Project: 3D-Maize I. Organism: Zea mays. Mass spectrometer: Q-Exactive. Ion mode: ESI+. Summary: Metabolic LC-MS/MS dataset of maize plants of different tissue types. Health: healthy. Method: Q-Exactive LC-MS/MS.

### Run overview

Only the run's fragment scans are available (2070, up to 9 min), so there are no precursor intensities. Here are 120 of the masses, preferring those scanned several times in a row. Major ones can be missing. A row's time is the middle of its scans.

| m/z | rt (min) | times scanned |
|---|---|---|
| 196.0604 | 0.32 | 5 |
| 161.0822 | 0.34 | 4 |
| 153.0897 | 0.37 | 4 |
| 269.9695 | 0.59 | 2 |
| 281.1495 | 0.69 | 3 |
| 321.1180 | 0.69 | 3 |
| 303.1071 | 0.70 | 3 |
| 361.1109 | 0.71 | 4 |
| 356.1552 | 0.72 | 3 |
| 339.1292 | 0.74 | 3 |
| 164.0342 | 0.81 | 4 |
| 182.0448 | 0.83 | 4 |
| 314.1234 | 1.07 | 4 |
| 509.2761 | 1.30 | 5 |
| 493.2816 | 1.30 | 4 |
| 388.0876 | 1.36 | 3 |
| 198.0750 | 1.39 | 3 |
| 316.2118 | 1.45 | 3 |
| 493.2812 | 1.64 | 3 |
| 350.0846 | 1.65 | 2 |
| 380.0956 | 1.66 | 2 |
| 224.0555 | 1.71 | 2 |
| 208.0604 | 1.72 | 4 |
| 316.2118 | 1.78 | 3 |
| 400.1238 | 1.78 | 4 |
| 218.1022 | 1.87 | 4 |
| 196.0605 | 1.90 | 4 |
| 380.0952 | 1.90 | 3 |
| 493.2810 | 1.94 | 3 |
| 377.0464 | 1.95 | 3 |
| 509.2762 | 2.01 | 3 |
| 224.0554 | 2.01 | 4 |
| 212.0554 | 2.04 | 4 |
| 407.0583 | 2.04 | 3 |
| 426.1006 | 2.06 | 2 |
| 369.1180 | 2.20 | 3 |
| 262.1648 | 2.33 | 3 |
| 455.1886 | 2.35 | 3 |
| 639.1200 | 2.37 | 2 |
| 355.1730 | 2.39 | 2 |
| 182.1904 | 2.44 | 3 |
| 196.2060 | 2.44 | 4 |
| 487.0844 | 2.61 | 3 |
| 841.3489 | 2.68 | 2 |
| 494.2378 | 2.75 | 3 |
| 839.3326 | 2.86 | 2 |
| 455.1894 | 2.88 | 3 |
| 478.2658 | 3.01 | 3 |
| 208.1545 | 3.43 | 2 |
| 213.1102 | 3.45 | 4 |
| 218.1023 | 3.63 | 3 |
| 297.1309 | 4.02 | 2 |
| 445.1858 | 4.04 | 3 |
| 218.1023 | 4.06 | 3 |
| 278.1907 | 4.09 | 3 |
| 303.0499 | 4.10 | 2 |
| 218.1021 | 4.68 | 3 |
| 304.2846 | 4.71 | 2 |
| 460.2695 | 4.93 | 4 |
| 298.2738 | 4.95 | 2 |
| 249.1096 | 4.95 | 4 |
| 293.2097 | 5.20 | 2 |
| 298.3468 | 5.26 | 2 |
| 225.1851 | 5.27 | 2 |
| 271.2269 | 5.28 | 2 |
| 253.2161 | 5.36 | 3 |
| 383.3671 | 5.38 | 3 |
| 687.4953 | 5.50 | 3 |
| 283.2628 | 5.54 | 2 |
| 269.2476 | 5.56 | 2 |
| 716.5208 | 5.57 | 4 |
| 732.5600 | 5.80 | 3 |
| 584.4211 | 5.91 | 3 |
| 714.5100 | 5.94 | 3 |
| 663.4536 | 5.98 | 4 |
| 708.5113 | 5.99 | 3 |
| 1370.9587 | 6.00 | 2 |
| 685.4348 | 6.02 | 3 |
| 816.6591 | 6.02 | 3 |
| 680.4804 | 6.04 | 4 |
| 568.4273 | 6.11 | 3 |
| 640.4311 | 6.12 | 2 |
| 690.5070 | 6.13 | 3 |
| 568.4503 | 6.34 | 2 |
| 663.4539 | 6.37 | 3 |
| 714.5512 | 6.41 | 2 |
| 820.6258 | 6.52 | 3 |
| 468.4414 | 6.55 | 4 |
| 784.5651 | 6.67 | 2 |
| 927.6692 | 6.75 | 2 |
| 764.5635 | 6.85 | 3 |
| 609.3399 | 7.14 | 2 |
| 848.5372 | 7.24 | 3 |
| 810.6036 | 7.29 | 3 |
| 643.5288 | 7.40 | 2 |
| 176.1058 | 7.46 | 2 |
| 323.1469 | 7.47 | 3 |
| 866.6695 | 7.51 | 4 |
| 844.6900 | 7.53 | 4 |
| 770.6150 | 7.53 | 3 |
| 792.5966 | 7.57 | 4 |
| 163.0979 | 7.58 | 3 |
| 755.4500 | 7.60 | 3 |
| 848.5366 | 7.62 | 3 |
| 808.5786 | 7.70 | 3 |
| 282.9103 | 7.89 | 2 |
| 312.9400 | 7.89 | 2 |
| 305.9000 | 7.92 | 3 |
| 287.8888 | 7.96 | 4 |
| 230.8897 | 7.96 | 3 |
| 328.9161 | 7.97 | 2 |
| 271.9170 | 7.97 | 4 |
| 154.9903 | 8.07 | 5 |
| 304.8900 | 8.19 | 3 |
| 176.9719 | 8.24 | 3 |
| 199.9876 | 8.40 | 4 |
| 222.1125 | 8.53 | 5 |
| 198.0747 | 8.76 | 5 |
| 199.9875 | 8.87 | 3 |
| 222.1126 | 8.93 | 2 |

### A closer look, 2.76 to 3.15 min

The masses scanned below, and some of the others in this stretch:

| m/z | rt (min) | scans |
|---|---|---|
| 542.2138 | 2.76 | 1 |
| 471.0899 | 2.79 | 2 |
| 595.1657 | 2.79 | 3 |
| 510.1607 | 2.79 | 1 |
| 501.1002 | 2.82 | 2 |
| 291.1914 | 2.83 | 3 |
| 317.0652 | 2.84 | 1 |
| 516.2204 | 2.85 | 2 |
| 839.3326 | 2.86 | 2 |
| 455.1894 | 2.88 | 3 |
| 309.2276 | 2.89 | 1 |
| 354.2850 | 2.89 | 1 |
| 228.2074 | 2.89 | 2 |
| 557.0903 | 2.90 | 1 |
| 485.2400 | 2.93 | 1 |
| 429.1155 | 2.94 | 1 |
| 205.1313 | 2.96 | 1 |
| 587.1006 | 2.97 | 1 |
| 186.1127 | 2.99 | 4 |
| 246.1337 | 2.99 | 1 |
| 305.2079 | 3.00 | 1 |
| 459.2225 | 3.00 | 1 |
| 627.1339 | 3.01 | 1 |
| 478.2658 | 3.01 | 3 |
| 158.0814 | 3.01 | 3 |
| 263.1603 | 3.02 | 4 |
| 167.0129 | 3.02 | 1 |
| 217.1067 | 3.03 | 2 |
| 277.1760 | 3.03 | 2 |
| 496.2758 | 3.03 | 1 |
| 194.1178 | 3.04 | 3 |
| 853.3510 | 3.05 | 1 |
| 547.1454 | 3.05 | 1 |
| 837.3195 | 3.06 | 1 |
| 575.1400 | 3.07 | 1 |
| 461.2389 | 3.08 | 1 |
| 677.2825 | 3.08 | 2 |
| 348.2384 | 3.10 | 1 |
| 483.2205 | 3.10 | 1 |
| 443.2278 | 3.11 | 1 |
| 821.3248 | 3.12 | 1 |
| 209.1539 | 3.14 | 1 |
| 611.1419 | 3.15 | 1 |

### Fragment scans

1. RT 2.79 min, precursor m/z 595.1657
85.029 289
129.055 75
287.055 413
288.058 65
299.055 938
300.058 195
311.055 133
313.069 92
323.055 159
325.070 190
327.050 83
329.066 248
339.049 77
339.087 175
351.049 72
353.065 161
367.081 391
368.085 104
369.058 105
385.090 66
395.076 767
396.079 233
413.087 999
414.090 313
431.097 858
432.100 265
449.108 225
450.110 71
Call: Fragments: 431.097 C21H19O10+, 413.087 C21H17O9+, 367.081 C20H15O7+, 85.029 C4H5O2+. Ion formula C27H31O15+; adduct and structure open.

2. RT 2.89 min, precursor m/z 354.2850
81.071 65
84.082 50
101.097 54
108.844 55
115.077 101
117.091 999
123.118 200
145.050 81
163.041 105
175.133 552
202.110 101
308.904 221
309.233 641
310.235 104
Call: Ion C17H40NO6+, likely [M+NH4]+ of C17H36O6; structure open. Class: Organooxygen compounds. A better scan would help confirm this.
Chance of each structure for C17H36O6 [M+NH4]+:
- CCOCC(C)OCC(C)OCC(C)OCC(C)OCC(C)O: 0.38
- CCOC(C)COC(C)COC(C)COC(C)COC(C)CO: 0.10
- CCOCCCOCCCOCCCOCCCOCCCO (in silico): 0.03
- none of these: 0.49

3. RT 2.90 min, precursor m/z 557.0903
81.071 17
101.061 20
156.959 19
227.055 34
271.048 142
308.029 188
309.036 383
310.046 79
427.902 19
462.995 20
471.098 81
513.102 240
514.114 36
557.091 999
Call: Ion formula C24H22NaO14+; adduct and structure open. A better scan would help confirm this.

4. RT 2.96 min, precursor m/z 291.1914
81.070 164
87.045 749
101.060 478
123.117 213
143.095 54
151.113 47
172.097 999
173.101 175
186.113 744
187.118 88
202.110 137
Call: Ranked ion formulas (unconfirmed): C13H27N2O5+, score 0.32. By mass alone: 123.117 C9H15+, 101.060 C5H9O2+, 87.045 C4H7O2+, 81.070 C6H9+.

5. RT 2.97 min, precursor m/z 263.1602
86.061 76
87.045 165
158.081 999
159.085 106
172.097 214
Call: Best ion formula, uncertain: C11H23N2O5+.
Chance of each structure:
- NCCOCCOCCNC(=O)CCCC(=O)O as [M+H]+: 0.06
- 2-(butanoylamino)-5-ethoxy-5-oxopentanoic acid, CCCC(=O)NC(CCC(=O)OCC)C(=O)O as [M+NH4]+: 0.06
- none of these: 0.88

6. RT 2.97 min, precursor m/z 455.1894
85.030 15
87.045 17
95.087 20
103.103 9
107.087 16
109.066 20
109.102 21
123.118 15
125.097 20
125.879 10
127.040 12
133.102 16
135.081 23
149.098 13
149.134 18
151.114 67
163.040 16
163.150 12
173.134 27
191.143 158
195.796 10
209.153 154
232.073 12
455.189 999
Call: [M+Na]+ of C20H32O10; best candidate, uncertain: 1,4,7,14,17,20-hexaoxacyclohexacosane-8,13,21,26-tetrone, O=C1CCCCC(=O)OCCOCCOC(=O)CCCCC(=O)OCCOCCO1. Class: Carboxylic acids and derivatives. Another ion of the same compound would help confirm this.

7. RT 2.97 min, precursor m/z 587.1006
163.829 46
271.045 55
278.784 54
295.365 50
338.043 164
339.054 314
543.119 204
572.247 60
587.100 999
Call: Likely Isorhamnetin 3-(6''-malonylglucoside), COc1cc(-c2oc3cc(O)cc(O)c3c(=O)c2OC2OC(COC(=O)CC(=O)O)C(O)C(O)C2O)ccc1O or a close isomer (C25H24O15, [M+Na]+). A better scan would help confirm this.
Chance of each structure for C25H24O15 [M+Na]+:
- Isorhamnetin 3-(6''-malonylglucoside), COc1cc(-c2oc3cc(O)cc(O)c3c(=O)c2OC2OC(COC(=O)CC(=O)O)C(O)C(O)C2O)ccc1O: 0.15
- none of these: 0.85

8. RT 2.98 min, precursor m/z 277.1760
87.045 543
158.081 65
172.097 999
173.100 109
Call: Peaks explained: 172.097 C8H14NO3+, 158.081 C7H12NO3+, 87.045 C4H7O2+. Best ion formula, uncertain: C12H25N2O5+.

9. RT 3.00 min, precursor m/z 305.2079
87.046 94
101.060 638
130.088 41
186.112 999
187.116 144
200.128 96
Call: Ranked ion formulas (unconfirmed): C14H29N2O5+, score 0.23. By mass alone: 101.060 C5H9O2+.

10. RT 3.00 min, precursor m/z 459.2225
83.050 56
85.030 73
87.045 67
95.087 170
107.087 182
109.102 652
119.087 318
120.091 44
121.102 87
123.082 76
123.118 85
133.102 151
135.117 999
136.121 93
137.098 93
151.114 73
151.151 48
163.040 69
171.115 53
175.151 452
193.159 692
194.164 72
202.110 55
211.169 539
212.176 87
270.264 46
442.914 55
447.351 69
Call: Ion C22H35O10+, likely [M+H]+ of C22H34O10; structure open. A better scan would help confirm this.

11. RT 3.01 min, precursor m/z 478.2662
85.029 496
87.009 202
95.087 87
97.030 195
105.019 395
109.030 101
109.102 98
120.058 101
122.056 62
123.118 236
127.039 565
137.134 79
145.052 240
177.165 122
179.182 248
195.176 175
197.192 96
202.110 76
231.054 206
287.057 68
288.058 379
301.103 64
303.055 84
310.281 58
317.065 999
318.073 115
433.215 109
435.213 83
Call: Best ion formula, uncertain: C22H40NO10+. A better scan would help confirm this.

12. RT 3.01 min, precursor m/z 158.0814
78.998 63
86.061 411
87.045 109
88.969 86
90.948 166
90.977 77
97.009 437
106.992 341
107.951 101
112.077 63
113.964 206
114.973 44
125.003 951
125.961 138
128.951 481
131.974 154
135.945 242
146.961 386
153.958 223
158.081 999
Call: Ion formula C7H12NO3+; adduct and structure open. Another ion of the same compound would help confirm this. Some main peaks are unassigned, so the spectrum may be mixed.

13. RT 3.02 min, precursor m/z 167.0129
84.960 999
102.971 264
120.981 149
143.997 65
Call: Reads as inorganic or metal-containing ion.

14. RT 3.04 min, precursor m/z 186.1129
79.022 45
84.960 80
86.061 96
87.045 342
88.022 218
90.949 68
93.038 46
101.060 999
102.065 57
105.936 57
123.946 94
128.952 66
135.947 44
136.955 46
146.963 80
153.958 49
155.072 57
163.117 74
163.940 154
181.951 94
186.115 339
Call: Best ion formula, uncertain: C9H16NO3+.

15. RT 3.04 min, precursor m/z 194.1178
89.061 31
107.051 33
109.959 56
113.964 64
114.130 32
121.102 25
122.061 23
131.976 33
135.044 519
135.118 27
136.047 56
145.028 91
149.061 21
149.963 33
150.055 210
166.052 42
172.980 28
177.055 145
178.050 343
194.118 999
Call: Best ion formula, uncertain: C11H16NO2+.

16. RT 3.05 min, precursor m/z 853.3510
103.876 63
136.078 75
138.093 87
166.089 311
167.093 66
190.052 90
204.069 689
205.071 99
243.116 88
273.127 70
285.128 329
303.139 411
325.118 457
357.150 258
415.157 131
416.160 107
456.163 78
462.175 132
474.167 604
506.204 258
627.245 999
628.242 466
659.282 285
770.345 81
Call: Ion C42H53N4O15+, likely [M+H]+ of C42H52N4O15; structure open. Class: Tetrapyrroles and derivatives.

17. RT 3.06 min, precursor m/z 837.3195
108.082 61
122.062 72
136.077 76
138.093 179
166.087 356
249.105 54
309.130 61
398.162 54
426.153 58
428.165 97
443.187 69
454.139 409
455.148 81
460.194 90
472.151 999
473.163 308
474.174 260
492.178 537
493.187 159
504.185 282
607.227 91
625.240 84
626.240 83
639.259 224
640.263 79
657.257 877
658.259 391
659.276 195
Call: Peaks explained: 504.185 C20H30N3O12+, 492.178 C26H26N3O7+, 472.151 C26H22N3O6+, 166.087 C9H12NO2+. Ion C41H49N4O15+, likely [M+H]+ of C41H48N4O15; structure open.

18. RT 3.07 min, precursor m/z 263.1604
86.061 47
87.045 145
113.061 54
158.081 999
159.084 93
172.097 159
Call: Best ion formula, uncertain: C11H23N2O5+.
Chance of each structure:
- NCCOCCOCCNC(=O)CCCC(=O)O as [M+H]+: 0.06
- 2-(butanoylamino)-5-ethoxy-5-oxopentanoic acid, CCCC(=O)NC(CCC(=O)OCC)C(=O)O as [M+NH4]+: 0.06
- none of these: 0.88

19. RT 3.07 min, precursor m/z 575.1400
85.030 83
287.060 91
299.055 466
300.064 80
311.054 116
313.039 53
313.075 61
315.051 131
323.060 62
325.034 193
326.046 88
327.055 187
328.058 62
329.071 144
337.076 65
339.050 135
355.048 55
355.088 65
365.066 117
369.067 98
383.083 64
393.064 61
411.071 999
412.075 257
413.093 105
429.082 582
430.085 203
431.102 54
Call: Ion C27H27O14+, likely [M+H]+ of C27H26O14; structure open. Class: Flavonoids.

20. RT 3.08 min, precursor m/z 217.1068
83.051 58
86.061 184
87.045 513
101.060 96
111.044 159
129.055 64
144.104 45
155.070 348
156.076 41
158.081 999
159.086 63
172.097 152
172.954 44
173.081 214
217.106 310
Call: Best ion formula, uncertain: C10H17O5+. May be an in-source fragment.

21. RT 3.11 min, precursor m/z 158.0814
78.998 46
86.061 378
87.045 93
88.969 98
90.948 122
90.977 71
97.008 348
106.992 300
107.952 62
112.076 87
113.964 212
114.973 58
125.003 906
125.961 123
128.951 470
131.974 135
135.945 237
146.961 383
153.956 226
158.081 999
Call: Ion formula C7H12NO3+; adduct and structure open. Another ion of the same compound would help confirm this. Some main peaks are unassigned, so the spectrum may be mixed.

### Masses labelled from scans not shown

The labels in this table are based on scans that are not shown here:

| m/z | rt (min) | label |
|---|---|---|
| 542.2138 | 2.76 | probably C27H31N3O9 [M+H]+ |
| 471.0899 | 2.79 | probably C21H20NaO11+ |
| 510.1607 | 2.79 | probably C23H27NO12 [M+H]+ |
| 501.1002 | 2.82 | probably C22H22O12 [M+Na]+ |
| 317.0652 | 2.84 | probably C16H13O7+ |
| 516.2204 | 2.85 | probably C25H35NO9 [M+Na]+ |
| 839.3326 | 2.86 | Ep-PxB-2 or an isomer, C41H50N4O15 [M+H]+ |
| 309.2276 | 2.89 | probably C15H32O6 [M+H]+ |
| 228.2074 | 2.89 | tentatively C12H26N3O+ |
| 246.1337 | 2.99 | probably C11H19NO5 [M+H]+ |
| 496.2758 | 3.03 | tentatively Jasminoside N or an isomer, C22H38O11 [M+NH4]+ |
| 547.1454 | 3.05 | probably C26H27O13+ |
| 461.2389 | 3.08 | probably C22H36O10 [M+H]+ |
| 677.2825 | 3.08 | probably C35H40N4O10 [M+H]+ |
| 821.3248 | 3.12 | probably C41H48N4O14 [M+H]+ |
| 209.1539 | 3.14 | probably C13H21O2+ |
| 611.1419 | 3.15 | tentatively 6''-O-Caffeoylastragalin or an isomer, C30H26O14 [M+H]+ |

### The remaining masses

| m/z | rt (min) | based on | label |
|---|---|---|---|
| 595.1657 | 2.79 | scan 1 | probably C27H31O15+ |
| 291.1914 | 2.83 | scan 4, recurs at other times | not assigned (perhaps background, or a peak's tail) |
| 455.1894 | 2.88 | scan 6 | tentatively 1,4,7,14,17,20-hexaoxacyclohexacosane-8,13,21,26-tetrone, C20H32O10 [M+Na]+, usually a lab contaminant |
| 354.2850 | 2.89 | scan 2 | probably C17H36O6 [M+NH4]+ |
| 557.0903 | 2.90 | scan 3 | probably C24H22NaO14+ |
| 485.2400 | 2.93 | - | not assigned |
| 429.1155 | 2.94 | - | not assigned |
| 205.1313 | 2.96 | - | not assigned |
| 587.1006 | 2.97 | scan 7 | likely Isorhamnetin 3-(6''-malonylglucoside) or an isomer, C25H24O15 [M+Na]+ |
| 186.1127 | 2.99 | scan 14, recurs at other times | tentatively C9H16NO3+ (perhaps background, or a peak's tail) |
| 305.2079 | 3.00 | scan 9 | not assigned |
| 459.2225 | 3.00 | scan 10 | probably C22H34O10 [M+H]+ |
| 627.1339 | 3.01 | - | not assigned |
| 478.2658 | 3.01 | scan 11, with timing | probably [M+NH4]+ of the molecule that gives 461.2389 (C22H36O10) |
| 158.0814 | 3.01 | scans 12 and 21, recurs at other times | probably C7H12NO3+ (the spectrum may be mixed) (perhaps background, or a peak's tail) |
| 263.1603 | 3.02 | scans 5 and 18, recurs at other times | tentatively C11H23N2O5+ (perhaps background, or a peak's tail) |
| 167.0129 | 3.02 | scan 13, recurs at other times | probably an inorganic or metal-containing ion (perhaps background, or a peak's tail) |
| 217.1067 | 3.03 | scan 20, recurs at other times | tentatively C10H17O5+ (perhaps background, or a peak's tail) |
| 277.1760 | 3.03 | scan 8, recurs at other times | tentatively C12H25N2O5+ (perhaps background, or a peak's tail) |
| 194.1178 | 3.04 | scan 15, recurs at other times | tentatively C11H16NO2+ (perhaps background, or a peak's tail) |
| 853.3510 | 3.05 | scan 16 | probably C42H52N4O15 [M+H]+ |
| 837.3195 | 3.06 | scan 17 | probably C41H48N4O15 [M+H]+ |
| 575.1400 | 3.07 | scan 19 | probably C27H26O14 [M+H]+ |
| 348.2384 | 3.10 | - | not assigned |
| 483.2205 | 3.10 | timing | probably [M+Na]+ of the molecule that gives 461.2389 (C22H36O10) |
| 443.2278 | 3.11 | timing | probably [M+H-H2O]+ of the molecule that gives 461.2389 (C22H36O10) |

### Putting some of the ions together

- At 3.08 min, 4 masses probably come from one molecule, C22H36O10: 461.2389 [M+H]+, 483.2205 [M+Na]+, 478.2658 [M+NH4]+ and 443.2278 [M+H-H2O]+.